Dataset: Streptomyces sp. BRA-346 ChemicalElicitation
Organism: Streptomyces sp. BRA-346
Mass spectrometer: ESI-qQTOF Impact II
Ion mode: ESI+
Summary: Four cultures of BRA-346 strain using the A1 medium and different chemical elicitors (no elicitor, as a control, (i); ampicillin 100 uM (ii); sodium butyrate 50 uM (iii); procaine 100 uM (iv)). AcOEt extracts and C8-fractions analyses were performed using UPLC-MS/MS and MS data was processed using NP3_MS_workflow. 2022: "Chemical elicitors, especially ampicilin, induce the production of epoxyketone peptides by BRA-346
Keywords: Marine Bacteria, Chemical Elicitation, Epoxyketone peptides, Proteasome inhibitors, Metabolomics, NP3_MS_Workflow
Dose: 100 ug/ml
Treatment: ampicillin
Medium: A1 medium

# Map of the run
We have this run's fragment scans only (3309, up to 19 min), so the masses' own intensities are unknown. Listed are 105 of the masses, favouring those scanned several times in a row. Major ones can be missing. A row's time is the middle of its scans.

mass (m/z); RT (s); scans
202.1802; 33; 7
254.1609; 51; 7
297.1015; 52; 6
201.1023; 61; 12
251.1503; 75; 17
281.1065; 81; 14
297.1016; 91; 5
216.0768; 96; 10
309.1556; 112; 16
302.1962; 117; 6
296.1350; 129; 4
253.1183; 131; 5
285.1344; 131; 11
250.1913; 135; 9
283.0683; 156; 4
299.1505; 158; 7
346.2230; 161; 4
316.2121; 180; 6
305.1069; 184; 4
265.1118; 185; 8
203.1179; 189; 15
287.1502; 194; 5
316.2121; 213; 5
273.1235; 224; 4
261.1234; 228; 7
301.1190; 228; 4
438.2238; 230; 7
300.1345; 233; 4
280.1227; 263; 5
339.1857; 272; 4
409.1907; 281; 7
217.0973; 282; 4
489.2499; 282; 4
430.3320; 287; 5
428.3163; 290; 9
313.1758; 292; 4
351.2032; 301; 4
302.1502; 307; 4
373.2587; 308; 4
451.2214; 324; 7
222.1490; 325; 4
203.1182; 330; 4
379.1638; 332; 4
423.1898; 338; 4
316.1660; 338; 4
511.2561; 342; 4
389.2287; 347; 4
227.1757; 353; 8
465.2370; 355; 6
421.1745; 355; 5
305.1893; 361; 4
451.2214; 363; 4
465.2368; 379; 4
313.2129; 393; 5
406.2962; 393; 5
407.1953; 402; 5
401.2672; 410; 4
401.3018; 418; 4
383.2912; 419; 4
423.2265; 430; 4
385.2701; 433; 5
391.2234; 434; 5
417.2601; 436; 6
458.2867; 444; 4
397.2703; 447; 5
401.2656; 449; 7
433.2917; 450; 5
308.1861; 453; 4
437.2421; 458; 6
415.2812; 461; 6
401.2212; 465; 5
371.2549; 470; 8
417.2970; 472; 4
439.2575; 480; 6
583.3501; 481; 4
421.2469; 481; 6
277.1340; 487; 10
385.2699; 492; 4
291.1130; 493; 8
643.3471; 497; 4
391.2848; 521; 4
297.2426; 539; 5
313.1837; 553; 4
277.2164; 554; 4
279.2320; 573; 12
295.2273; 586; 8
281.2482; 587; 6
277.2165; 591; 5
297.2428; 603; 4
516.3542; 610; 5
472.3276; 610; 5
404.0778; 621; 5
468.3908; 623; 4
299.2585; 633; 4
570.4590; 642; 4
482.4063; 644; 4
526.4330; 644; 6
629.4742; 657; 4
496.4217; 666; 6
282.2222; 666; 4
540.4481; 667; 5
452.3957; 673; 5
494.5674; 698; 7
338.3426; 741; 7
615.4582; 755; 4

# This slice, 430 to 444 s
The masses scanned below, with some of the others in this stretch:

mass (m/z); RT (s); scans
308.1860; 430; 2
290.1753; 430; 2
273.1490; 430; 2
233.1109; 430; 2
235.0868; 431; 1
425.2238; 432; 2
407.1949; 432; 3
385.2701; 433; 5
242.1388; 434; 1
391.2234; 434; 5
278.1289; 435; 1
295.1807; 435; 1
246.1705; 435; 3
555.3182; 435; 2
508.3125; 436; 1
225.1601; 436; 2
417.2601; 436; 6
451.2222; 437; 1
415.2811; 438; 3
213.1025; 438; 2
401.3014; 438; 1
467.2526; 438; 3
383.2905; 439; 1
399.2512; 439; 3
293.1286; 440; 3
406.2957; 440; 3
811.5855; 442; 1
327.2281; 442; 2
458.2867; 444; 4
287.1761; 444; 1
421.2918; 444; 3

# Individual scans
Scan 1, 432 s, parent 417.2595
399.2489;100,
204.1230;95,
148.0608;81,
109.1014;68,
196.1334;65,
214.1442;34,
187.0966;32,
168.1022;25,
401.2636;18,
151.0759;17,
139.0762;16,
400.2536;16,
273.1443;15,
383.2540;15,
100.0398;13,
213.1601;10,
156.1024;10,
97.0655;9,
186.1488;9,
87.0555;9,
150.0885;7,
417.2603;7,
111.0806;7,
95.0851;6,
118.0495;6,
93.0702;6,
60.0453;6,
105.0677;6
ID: Ion C20H37N2O7+, likely [M+H]+ of C20H36N2O7; structure open.
Peak formulas, by exact mass:
  417.2603 = C20H37N2O7+ (precursor)
  399.2489 = C20H35N2O6+ (loss of H2O)
  273.1443 = C12H21N2O5+ (loss of C8H16O2)
  214.1442 = C11H20NO3+
  213.1601 = C11H21N2O2+
  204.1230 = C9H18NO4+
  196.1334 = C11H18NO2+
  187.0966 = C9H15O4+
  186.1488 = C10H20NO2+
  168.1022 = C9H14NO2+
  156.1024 = C8H14NO2+
  151.0759 = C9H11O2+
  148.0608 = C5H10NO4+
  139.0762 = C8H11O2+
  118.0495 = C4H8NO3+
  111.0806 = C7H11O+
  109.1014 = C8H13+
  100.0398 = C4H6NO2+
  97.0655 = C6H9O+
  95.0851 = C7H11+
  93.0702 = C7H9+
  87.0555 = C3H7N2O+
  60.0453 = C2H6NO+

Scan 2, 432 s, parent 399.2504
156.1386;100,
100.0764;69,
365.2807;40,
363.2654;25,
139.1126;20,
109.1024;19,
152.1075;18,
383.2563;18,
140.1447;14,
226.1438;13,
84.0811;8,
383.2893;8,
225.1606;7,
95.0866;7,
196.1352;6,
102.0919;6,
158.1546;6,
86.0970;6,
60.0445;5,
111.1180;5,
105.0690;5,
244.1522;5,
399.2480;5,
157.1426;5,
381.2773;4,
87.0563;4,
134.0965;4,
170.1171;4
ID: Ion formula probably C20H35N2O6+. Another ion of the same compound would help confirm this.
Peak formulas, by exact mass:
  399.2480 = C20H35N2O6+ (precursor)
  226.1438 = C12H20NO3+ (loss of C8H15NO3)
  225.1606 = C12H21N2O2+ (loss of C8H14O4)
  158.1546 = C9H20NO+
  156.1386 = C9H18NO+
  152.1075 = C9H14NO+
  140.1447 = C9H18N+
  139.1126 = C9H15O+
  134.0965 = C9H12N+
  111.1180 = C8H15+
  109.1024 = C8H13+
  102.0919 = C5H12NO+
  100.0764 = C5H10NO+
  95.0866 = C7H11+
  87.0563 = C3H7N2O+
  86.0970 = C5H12N+
  84.0811 = C5H10N+
  60.0445 = C2H6NO+

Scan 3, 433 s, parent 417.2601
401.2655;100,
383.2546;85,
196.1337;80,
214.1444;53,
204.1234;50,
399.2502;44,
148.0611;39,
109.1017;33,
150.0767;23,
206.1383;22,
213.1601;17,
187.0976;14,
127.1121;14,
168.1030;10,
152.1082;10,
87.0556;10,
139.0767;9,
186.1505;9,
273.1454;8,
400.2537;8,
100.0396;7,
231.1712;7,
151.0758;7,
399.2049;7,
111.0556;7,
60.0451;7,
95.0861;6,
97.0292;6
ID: Ion C20H37N2O7+, likely [M+H]+ of C20H36N2O7; structure open. Class: Carboxylic acids and derivatives.
Peak formulas, by exact mass:
  399.2502 = C20H35N2O6+ (loss of H2O)
  273.1454 = C12H21N2O5+ (loss of C8H16O2)
  231.1712 = C11H23N2O3+ (loss of C9H14O4)
  214.1444 = C11H20NO3+
  213.1601 = C11H21N2O2+
  204.1234 = C9H18NO4+
  196.1337 = C11H18NO2+
  187.0976 = C9H15O4+
  186.1505 = C10H20NO2+
  168.1030 = C9H14NO2+
  152.1082 = C9H14NO+
  151.0758 = C9H11O2+
  150.0767 = C5H12NO4+
  148.0611 = C5H10NO4+
  139.0767 = C8H11O2+
  127.1121 = C8H15O+
  111.0556 = C5H7N2O+
  109.1017 = C8H13+
  100.0396 = C4H6NO2+
  97.0292 = C5H5O2+
  95.0861 = C7H11+
  87.0556 = C3H7N2O+
  60.0451 = C2H6NO+

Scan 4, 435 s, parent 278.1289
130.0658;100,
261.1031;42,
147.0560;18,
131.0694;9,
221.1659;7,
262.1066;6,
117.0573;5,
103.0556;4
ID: Ion C17H16N3O+, likely [M+H]+ of C17H15N3O; structure open.
Peak formulas, by exact mass:
  261.1031 = C17H13N2O+ (loss of NH3)
  147.0560 = C8H7N2O+ (loss of C9H9N)
  130.0658 = C9H8N+ (loss of C8H8N2O)
Candidates for C17H15N3O [M+H]+, with the chance of each:
  O=C1NC(Cc2c[nH]c3ccccc23)Nc2ccccc21 (in silico), p=0.11
  not listed, p=0.89

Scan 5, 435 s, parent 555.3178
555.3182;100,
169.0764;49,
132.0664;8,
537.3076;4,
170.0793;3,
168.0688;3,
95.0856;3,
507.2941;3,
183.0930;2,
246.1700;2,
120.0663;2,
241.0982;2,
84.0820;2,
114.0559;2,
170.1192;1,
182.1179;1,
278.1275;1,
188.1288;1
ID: Fragments with one fitting formula: 132.0664 C5H10NO3+, 95.0856 C7H11+. No confident formula. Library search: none.

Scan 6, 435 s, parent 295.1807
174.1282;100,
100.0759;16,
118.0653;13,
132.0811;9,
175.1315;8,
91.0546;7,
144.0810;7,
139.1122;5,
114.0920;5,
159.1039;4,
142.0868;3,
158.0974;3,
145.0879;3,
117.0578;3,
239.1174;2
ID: Ion C19H23N2O+, likely [M+H]+ of C19H22N2O; structure open.
Peak formulas, by exact mass:
  174.1282 = C12H16N+ (loss of C7H7NO)
  144.0810 = C10H10N+ (loss of C9H13NO)
  139.1122 = C9H15O+ (loss of C10H8N2)
  132.0811 = C9H10N+ (loss of C10H13NO)
  118.0653 = C8H8N+ (loss of C11H15NO)
  114.0920 = C6H12NO+ (loss of C13H11N)
  100.0759 = C5H10NO+ (loss of C14H13N)
  91.0546 = C7H7+

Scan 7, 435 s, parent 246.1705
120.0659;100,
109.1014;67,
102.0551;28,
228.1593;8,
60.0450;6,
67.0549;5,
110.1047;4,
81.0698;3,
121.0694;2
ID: Ion formula C12H24NO4+; adduct and structure open.
Peak formulas, by exact mass:
  228.1593 = C12H22NO3+ (loss of H2O)
  120.0659 = C4H10NO3+ (loss of C8H14O)
  109.1014 = C8H13+ (loss of C4H11NO4)
  102.0551 = C4H8NO2+ (loss of C8H16O2)
  67.0549 = C5H7+ (loss of C7H17NO4)
  60.0450 = C2H6NO+ (loss of C10H18O3)

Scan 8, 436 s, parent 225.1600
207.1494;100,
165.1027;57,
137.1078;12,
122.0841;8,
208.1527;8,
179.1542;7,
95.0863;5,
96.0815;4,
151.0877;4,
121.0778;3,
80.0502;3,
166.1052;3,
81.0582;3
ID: Ion C12H21N2O2+, likely [M+H]+ of C12H20N2O2; structure open.
Peak formulas, by exact mass:
  207.1494 = C12H19N2O+ (loss of H2O)
  179.1542 = C11H19N2+ (loss of CH2O2)
  165.1027 = C9H13N2O+ (loss of C3H8O)
  137.1078 = C8H13N2+ (loss of C4H8O2)
  95.0863 = C7H11+ (loss of C5H10N2O2)
Candidates for C12H20N2O2 [M+H]+, with the chance of each:
  6-(2-hydroxybutan-2-yl)-3-(2-methylpropyl)-1H-pyrazin-2-one, CCC(C)(O)c1cnc(CC(C)C)c(=O)[nH]1, p=0.24
  Neoaspergillic acid, CC(C)Cc1ncc(CC(C)C)[n+]([O-])c1O, p=0.05
  Aspergillic acid, CCC(C)c1cnc(CC(C)C)c(=O)n1O, p=0.04
  not listed, p=0.67

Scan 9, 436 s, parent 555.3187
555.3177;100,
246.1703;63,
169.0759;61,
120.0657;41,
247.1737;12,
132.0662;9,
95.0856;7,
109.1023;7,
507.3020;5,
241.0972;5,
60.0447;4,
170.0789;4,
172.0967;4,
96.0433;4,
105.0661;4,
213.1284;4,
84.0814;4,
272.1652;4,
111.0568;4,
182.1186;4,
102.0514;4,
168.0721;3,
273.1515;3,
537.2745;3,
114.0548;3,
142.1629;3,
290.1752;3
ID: Fragments with one fitting formula: 132.0662 C5H10NO3+, 120.0657 C4H10NO3+, 109.1023 C8H13+, 105.0661 C3H9N2O2+, 95.0856 C7H11+, 84.0814 C5H10N+, 60.0447 C2H6NO+. No confident formula. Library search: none.

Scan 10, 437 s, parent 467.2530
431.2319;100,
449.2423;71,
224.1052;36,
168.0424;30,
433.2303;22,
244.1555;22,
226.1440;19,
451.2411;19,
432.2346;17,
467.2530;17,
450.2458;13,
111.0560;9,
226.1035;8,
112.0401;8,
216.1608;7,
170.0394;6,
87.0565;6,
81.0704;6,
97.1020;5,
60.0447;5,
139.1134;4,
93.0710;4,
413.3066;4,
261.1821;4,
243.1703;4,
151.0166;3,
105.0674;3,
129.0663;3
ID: Precursor loses H2O to 449.2423, 2 H2O to 431.2319. Fragments with one fitting formula: 112.0401 C5H6NO2+, 111.0560 C5H7N2O+, 97.1020 C7H13+, 87.0565 C3H7N2O+, 81.0704 C6H9+. No confident formula. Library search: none.

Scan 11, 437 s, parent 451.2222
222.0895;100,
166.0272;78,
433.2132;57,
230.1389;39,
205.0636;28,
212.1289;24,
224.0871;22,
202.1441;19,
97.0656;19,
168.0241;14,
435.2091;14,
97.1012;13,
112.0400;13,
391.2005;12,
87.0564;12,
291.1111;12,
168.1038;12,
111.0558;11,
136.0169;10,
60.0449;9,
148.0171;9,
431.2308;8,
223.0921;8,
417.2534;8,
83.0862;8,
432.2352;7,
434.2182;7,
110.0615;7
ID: Precursor loses H2O to 433.2132. Fragments with one fitting formula: 112.0400 C5H6NO2+, 111.0558 C5H7N2O+, 97.1012 C7H13+, 97.0656 C6H9O+, 87.0564 C3H7N2O+, 83.0862 C6H11+, 60.0449 C2H6NO+. No confident formula. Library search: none.

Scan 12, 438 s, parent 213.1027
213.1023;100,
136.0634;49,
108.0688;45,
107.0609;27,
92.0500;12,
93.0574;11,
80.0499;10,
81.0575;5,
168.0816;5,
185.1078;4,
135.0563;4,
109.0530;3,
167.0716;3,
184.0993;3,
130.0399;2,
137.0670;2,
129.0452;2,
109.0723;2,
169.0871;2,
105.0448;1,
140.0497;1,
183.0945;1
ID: [M+H]+ of C13H12N2O, probably N-(4-anilinophenyl)formamide, O=CNc1ccc(Nc2ccccc2)cc1.
Peak formulas, by exact mass:
  213.1023 = C13H13N2O+ (precursor)
  185.1078 = C12H13N2+ (loss of CO)
  168.0816 = C12H10N+ (loss of CH3NO)
  136.0634 = C7H8N2O+•
  135.0563 = C7H7N2O+ from *Nc1ccc(NC=O)cc1
  108.0688 = C6H8N2+•
  107.0609 = C6H7N2+ (loss of C7H6O)
  93.0574 = C6H7N+•
  92.0500 = C6H6N+ from *Nc1ccccc1
  80.0499 = C5H6N+ (loss of C8H7NO)
Candidates for C13H12N2O [M+H]+, with the chance of each:
  N-(4-anilinophenyl)formamide, O=CNc1ccc(Nc2ccccc2)cc1, p=0.74
  not listed, p=0.26

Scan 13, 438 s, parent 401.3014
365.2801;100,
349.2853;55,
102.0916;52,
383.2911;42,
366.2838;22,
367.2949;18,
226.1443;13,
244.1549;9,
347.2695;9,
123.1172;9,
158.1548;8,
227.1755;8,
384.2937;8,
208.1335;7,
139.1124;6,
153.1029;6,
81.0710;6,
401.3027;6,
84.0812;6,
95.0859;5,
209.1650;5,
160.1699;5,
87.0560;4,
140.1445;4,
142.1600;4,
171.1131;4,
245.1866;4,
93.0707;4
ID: Ion C21H41N2O5+, likely [M+H]+ of C21H40N2O5; structure open.
Peak formulas, by exact mass:
  401.3027 = C21H41N2O5+ (precursor)
  383.2911 = C21H39N2O4+ (loss of H2O)
  365.2801 = C21H37N2O3+ (loss of 2 H2O)
  347.2695 = C21H35N2O2+ (loss of 3 H2O)
  244.1549 = C12H22NO4+ (loss of C9H19NO)
  227.1755 = C12H23N2O2+ (loss of C9H18O3)
  226.1443 = C12H20NO3+ (loss of C9H21NO2)
  209.1650 = C12H21N2O+ (loss of C9H20O4)
  208.1335 = C12H18NO2+
  171.1131 = C8H15N2O2+
  160.1699 = C9H22NO+
  158.1548 = C9H20NO+
  153.1029 = C8H13N2O+
  142.1600 = C9H20N+
  140.1445 = C9H18N+
  139.1124 = C9H15O+
  123.1172 = C9H15+
  102.0916 = C5H12NO+
  95.0859 = C7H11+
  87.0560 = C3H7N2O+
  84.0812 = C5H10N+
  81.0710 = C6H9+

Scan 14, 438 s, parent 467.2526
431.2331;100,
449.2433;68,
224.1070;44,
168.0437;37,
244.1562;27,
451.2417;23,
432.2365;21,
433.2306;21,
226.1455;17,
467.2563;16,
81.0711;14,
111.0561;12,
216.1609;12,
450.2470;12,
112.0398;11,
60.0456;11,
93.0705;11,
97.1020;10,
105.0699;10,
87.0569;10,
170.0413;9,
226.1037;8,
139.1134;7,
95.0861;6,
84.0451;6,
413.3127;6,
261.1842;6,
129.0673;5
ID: Precursor loses H2O to 449.2433, 2 H2O to 431.2331. Fragments with one fitting formula: 112.0398 C5H6NO2+, 111.0561 C5H7N2O+, 105.0699 C8H9+, 97.1020 C7H13+, 95.0861 C7H11+, 93.0705 C7H9+, 84.0451 C4H6NO+, 81.0711 C6H9+. No confident formula. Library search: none.

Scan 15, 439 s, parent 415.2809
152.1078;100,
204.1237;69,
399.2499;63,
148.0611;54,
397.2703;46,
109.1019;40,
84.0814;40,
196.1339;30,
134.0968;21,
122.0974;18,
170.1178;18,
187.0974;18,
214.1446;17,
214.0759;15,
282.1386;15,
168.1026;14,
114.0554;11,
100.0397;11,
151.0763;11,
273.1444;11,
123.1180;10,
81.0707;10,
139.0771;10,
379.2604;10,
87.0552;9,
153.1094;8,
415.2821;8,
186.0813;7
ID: Ion formula probably C21H39N2O6+.
Peak formulas, by exact mass:
  415.2821 = C21H39N2O6+ (precursor)
  399.2499 = C20H35N2O6+ (loss of CH4)
  397.2703 = C21H37N2O5+ (loss of H2O)
  379.2604 = C21H35N2O4+ (loss of 2 H2O)
  273.1444 = C12H21N2O5+ (loss of C9H18O)
  214.1446 = C11H20NO3+
  204.1237 = C9H18NO4+
  196.1339 = C11H18NO2+
  187.0974 = C9H15O4+
  170.1178 = C9H16NO2+
  168.1026 = C9H14NO2+
  152.1078 = C9H14NO+
  151.0763 = C9H11O2+
  148.0611 = C5H10NO4+
  134.0968 = C9H12N+
  123.1180 = C9H15+
  122.0974 = C8H12N+
  114.0554 = C5H8NO2+
  109.1019 = C8H13+
  100.0397 = C4H6NO2+
  87.0552 = C3H7N2O+
  84.0814 = C5H10N+
  81.0707 = C6H9+

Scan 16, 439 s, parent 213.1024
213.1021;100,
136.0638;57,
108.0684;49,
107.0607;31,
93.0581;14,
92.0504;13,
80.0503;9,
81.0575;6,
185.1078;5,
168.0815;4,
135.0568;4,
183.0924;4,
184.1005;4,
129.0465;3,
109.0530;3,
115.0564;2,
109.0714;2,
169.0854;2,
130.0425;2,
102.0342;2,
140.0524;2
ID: [M+H]+ of C13H12N2O, probably N-(4-anilinophenyl)formamide, O=CNc1ccc(Nc2ccccc2)cc1.
Peak formulas, by exact mass:
  213.1021 = C13H13N2O+ (precursor)
  185.1078 = C12H13N2+ (loss of CO)
  183.0924 = C12H11N2+ (loss of CH2O)
  168.0815 = C12H10N+ (loss of CH3NO)
  136.0638 = C7H8N2O+•
  135.0568 = C7H7N2O+ from *Nc1ccc(NC=O)cc1
  108.0684 = C6H8N2+•
  107.0607 = C6H7N2+ (loss of C7H6O)
  93.0581 = C6H7N+•
  92.0504 = C6H6N+ from *Nc1ccccc1
  80.0503 = C5H6N+ (loss of C8H7NO)
Candidates for C13H12N2O [M+H]+, with the chance of each:
  N-(4-anilinophenyl)formamide, O=CNc1ccc(Nc2ccccc2)cc1, p=0.74
  not listed, p=0.26

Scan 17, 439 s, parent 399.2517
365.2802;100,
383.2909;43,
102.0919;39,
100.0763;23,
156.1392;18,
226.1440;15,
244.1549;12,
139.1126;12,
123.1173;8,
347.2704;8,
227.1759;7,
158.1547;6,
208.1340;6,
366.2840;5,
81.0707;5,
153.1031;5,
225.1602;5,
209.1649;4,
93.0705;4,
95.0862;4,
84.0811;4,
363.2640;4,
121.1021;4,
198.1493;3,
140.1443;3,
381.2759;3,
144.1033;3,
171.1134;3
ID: Ion formula probably C20H35N2O6+. Another ion of the same compound would help confirm this. Much of the strong signal is not assigned to this ion.

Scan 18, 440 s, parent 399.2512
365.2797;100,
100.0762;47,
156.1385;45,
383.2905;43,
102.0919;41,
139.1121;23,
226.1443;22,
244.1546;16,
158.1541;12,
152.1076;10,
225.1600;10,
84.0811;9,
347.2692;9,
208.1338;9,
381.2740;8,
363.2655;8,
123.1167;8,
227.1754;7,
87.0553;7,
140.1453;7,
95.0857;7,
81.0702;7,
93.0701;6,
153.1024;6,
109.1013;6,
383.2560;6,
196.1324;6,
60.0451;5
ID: Ion formula probably C20H35N2O6+. Another ion of the same compound would help confirm this.
Peak formulas, by exact mass:
  244.1546 = C12H22NO4+ (loss of C8H13NO2)
  227.1754 = C12H23N2O2+ (loss of C8H12O4)
  226.1443 = C12H20NO3+ (loss of C8H15NO3)
  225.1600 = C12H21N2O2+ (loss of C8H14O4)
  208.1338 = C12H18NO2+ (loss of C8H17NO4)
  158.1541 = C9H20NO+
  156.1385 = C9H18NO+
  153.1024 = C8H13N2O+
  152.1076 = C9H14NO+
  139.1121 = C9H15O+
  123.1167 = C9H15+
  109.1013 = C8H13+
  102.0919 = C5H12NO+
  100.0762 = C5H10NO+
  95.0857 = C7H11+
  93.0701 = C7H9+
  87.0553 = C3H7N2O+
  84.0811 = C5H10N+
  81.0702 = C6H9+
  60.0451 = C2H6NO+

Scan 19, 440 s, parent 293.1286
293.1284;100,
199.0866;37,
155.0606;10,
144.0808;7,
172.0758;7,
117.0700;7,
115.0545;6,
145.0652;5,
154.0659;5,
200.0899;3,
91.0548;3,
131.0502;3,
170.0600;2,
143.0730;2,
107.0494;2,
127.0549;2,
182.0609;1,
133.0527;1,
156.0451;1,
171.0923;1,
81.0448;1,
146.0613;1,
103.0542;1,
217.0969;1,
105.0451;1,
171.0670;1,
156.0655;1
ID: Ion C18H17N2O2+, likely [M+H]+ of C18H16N2O2; structure open. Class: Phenols.
Peak formulas, by exact mass:
  293.1284 = C18H17N2O2+ (precursor)
  199.0866 = C12H11N2O+ (loss of C6H6O)
  182.0609 = C12H8NO+ (loss of C6H9NO)
  172.0758 = C11H10NO+ (loss of C7H7NO)
  170.0600 = C11H8NO+ (loss of C7H9NO)
  155.0606 = C10H7N2+ (loss of C8H10O2)
  154.0659 = C11H8N+ (loss of C7H9NO2)
  145.0652 = C10H9O+ (loss of C8H8N2O)
  144.0808 = C10H10N+ (loss of C8H7NO2)
  131.0502 = C9H7O+ (loss of C9H10N2O)
  127.0549 = C10H7+ (loss of C8H10N2O2)
  117.0700 = C9H9+ (loss of C9H8N2O2)
  115.0545 = C9H7+ (loss of C9H10N2O2)
  107.0494 = C7H7O+ (loss of C11H10N2O)
  91.0548 = C7H7+
Candidates for C18H16N2O2 [M+H]+, with the chance of each:
  4-({5-[(4-hydroxyphenyl)methyl]pyrazin-2-yl}methyl)phenol, Oc1ccc(Cc2cnc(Cc3ccc(O)cc3)cn2)cc1, p=0.53
  Lentzeacin C, Oc1ccc(Cc2cncc(Cc3ccc(O)cc3)n2)cc1, p=0.04
  not listed, p=0.43

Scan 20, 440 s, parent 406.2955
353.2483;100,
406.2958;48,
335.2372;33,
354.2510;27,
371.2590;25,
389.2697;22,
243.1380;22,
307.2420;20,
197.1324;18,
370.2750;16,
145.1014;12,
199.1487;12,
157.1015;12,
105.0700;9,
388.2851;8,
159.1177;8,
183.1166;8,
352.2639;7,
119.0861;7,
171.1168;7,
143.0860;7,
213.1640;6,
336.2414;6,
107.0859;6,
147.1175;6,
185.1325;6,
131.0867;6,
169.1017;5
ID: Ion formula C24H40NO4+; adduct and structure open. Class: Steroids and steroid derivatives.
Peak formulas, by exact mass:
  406.2958 = C24H40NO4+ (precursor)
  389.2697 = C24H37O4+ (loss of NH3)
  388.2851 = C24H38NO3+ (loss of H2O)
  371.2590 = C24H35O3+ (loss of H2O + NH3)
  370.2750 = C24H36NO2+ (loss of 2 H2O)
  353.2483 = C24H33O2+ (loss of 2 H2O + NH3)
  352.2639 = C24H34NO+ (loss of 3 H2O)
  335.2372 = C24H31O+
  307.2420 = C23H31+
  213.1640 = C16H21+ (loss of C8H19NO4)
  199.1487 = C15H19+
  197.1324 = C15H17+
  185.1325 = C14H17+
  183.1166 = C14H15+
  171.1168 = C13H15+
  169.1017 = C13H13+
  159.1177 = C12H15+
  157.1015 = C12H13+
  147.1175 = C11H15+
  145.1014 = C11H13+
  143.0860 = C11H11+
  131.0867 = C10H11+
  119.0861 = C9H11+
  107.0859 = C8H11+
  105.0700 = C8H9+

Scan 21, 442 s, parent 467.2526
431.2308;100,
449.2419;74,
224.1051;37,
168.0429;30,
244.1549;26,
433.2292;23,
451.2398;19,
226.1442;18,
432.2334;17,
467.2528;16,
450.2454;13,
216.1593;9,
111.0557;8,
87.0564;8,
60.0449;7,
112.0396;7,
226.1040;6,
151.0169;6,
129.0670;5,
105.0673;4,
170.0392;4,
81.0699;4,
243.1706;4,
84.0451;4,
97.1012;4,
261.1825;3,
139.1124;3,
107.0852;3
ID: Precursor loses H2O to 449.2419. Fragments with one fitting formula: 112.0396 C5H6NO2+, 111.0557 C5H7N2O+, 87.0564 C3H7N2O+, 60.0449 C2H6NO+. Candidate ion formulas, none certain: C25H36N2NaO5+, score 0.12. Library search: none.

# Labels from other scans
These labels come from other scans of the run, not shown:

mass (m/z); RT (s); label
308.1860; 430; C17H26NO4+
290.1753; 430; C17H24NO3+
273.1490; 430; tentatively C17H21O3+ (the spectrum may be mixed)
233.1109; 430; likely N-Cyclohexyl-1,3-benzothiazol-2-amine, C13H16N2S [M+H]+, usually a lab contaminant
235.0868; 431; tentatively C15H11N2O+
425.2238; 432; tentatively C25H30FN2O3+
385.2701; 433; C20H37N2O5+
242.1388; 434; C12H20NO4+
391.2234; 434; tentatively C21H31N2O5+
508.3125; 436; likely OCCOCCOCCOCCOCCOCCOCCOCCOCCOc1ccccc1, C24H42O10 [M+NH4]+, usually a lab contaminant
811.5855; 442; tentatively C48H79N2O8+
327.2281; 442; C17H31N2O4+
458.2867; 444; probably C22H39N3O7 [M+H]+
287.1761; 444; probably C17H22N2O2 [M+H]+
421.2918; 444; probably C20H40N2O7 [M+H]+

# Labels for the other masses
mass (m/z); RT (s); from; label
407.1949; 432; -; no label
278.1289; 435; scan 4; probably C17H15N3O [M+H]+
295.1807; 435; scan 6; probably C19H22N2O [M+H]+
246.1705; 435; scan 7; C12H24NO4+
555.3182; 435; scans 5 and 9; no label
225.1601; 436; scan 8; probably C12H20N2O2 [M+H]+
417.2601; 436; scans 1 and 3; probably C20H36N2O7 [M+H]+
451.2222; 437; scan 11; no label
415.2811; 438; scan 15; tentatively C21H39N2O6+
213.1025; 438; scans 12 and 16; likely N-(4-anilinophenyl)formamide, C13H12N2O [M+H]+, usually a lab contaminant
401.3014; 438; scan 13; probably C21H40N2O5 [M+H]+
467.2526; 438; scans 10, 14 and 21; no label
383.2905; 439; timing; probably [M+H-H2O]+ of the molecule that gives 401.3014 (C21H40N2O5)
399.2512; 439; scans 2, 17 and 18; tentatively C20H35N2O6+
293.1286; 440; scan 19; probably C18H16N2O2 [M+H]+
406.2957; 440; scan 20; C24H40NO4+

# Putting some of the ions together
- At 438 s, 2 masses probably come from one molecule, C21H40N2O5: 401.3014 [M+H]+ and 383.2905 [M+H-H2O]+.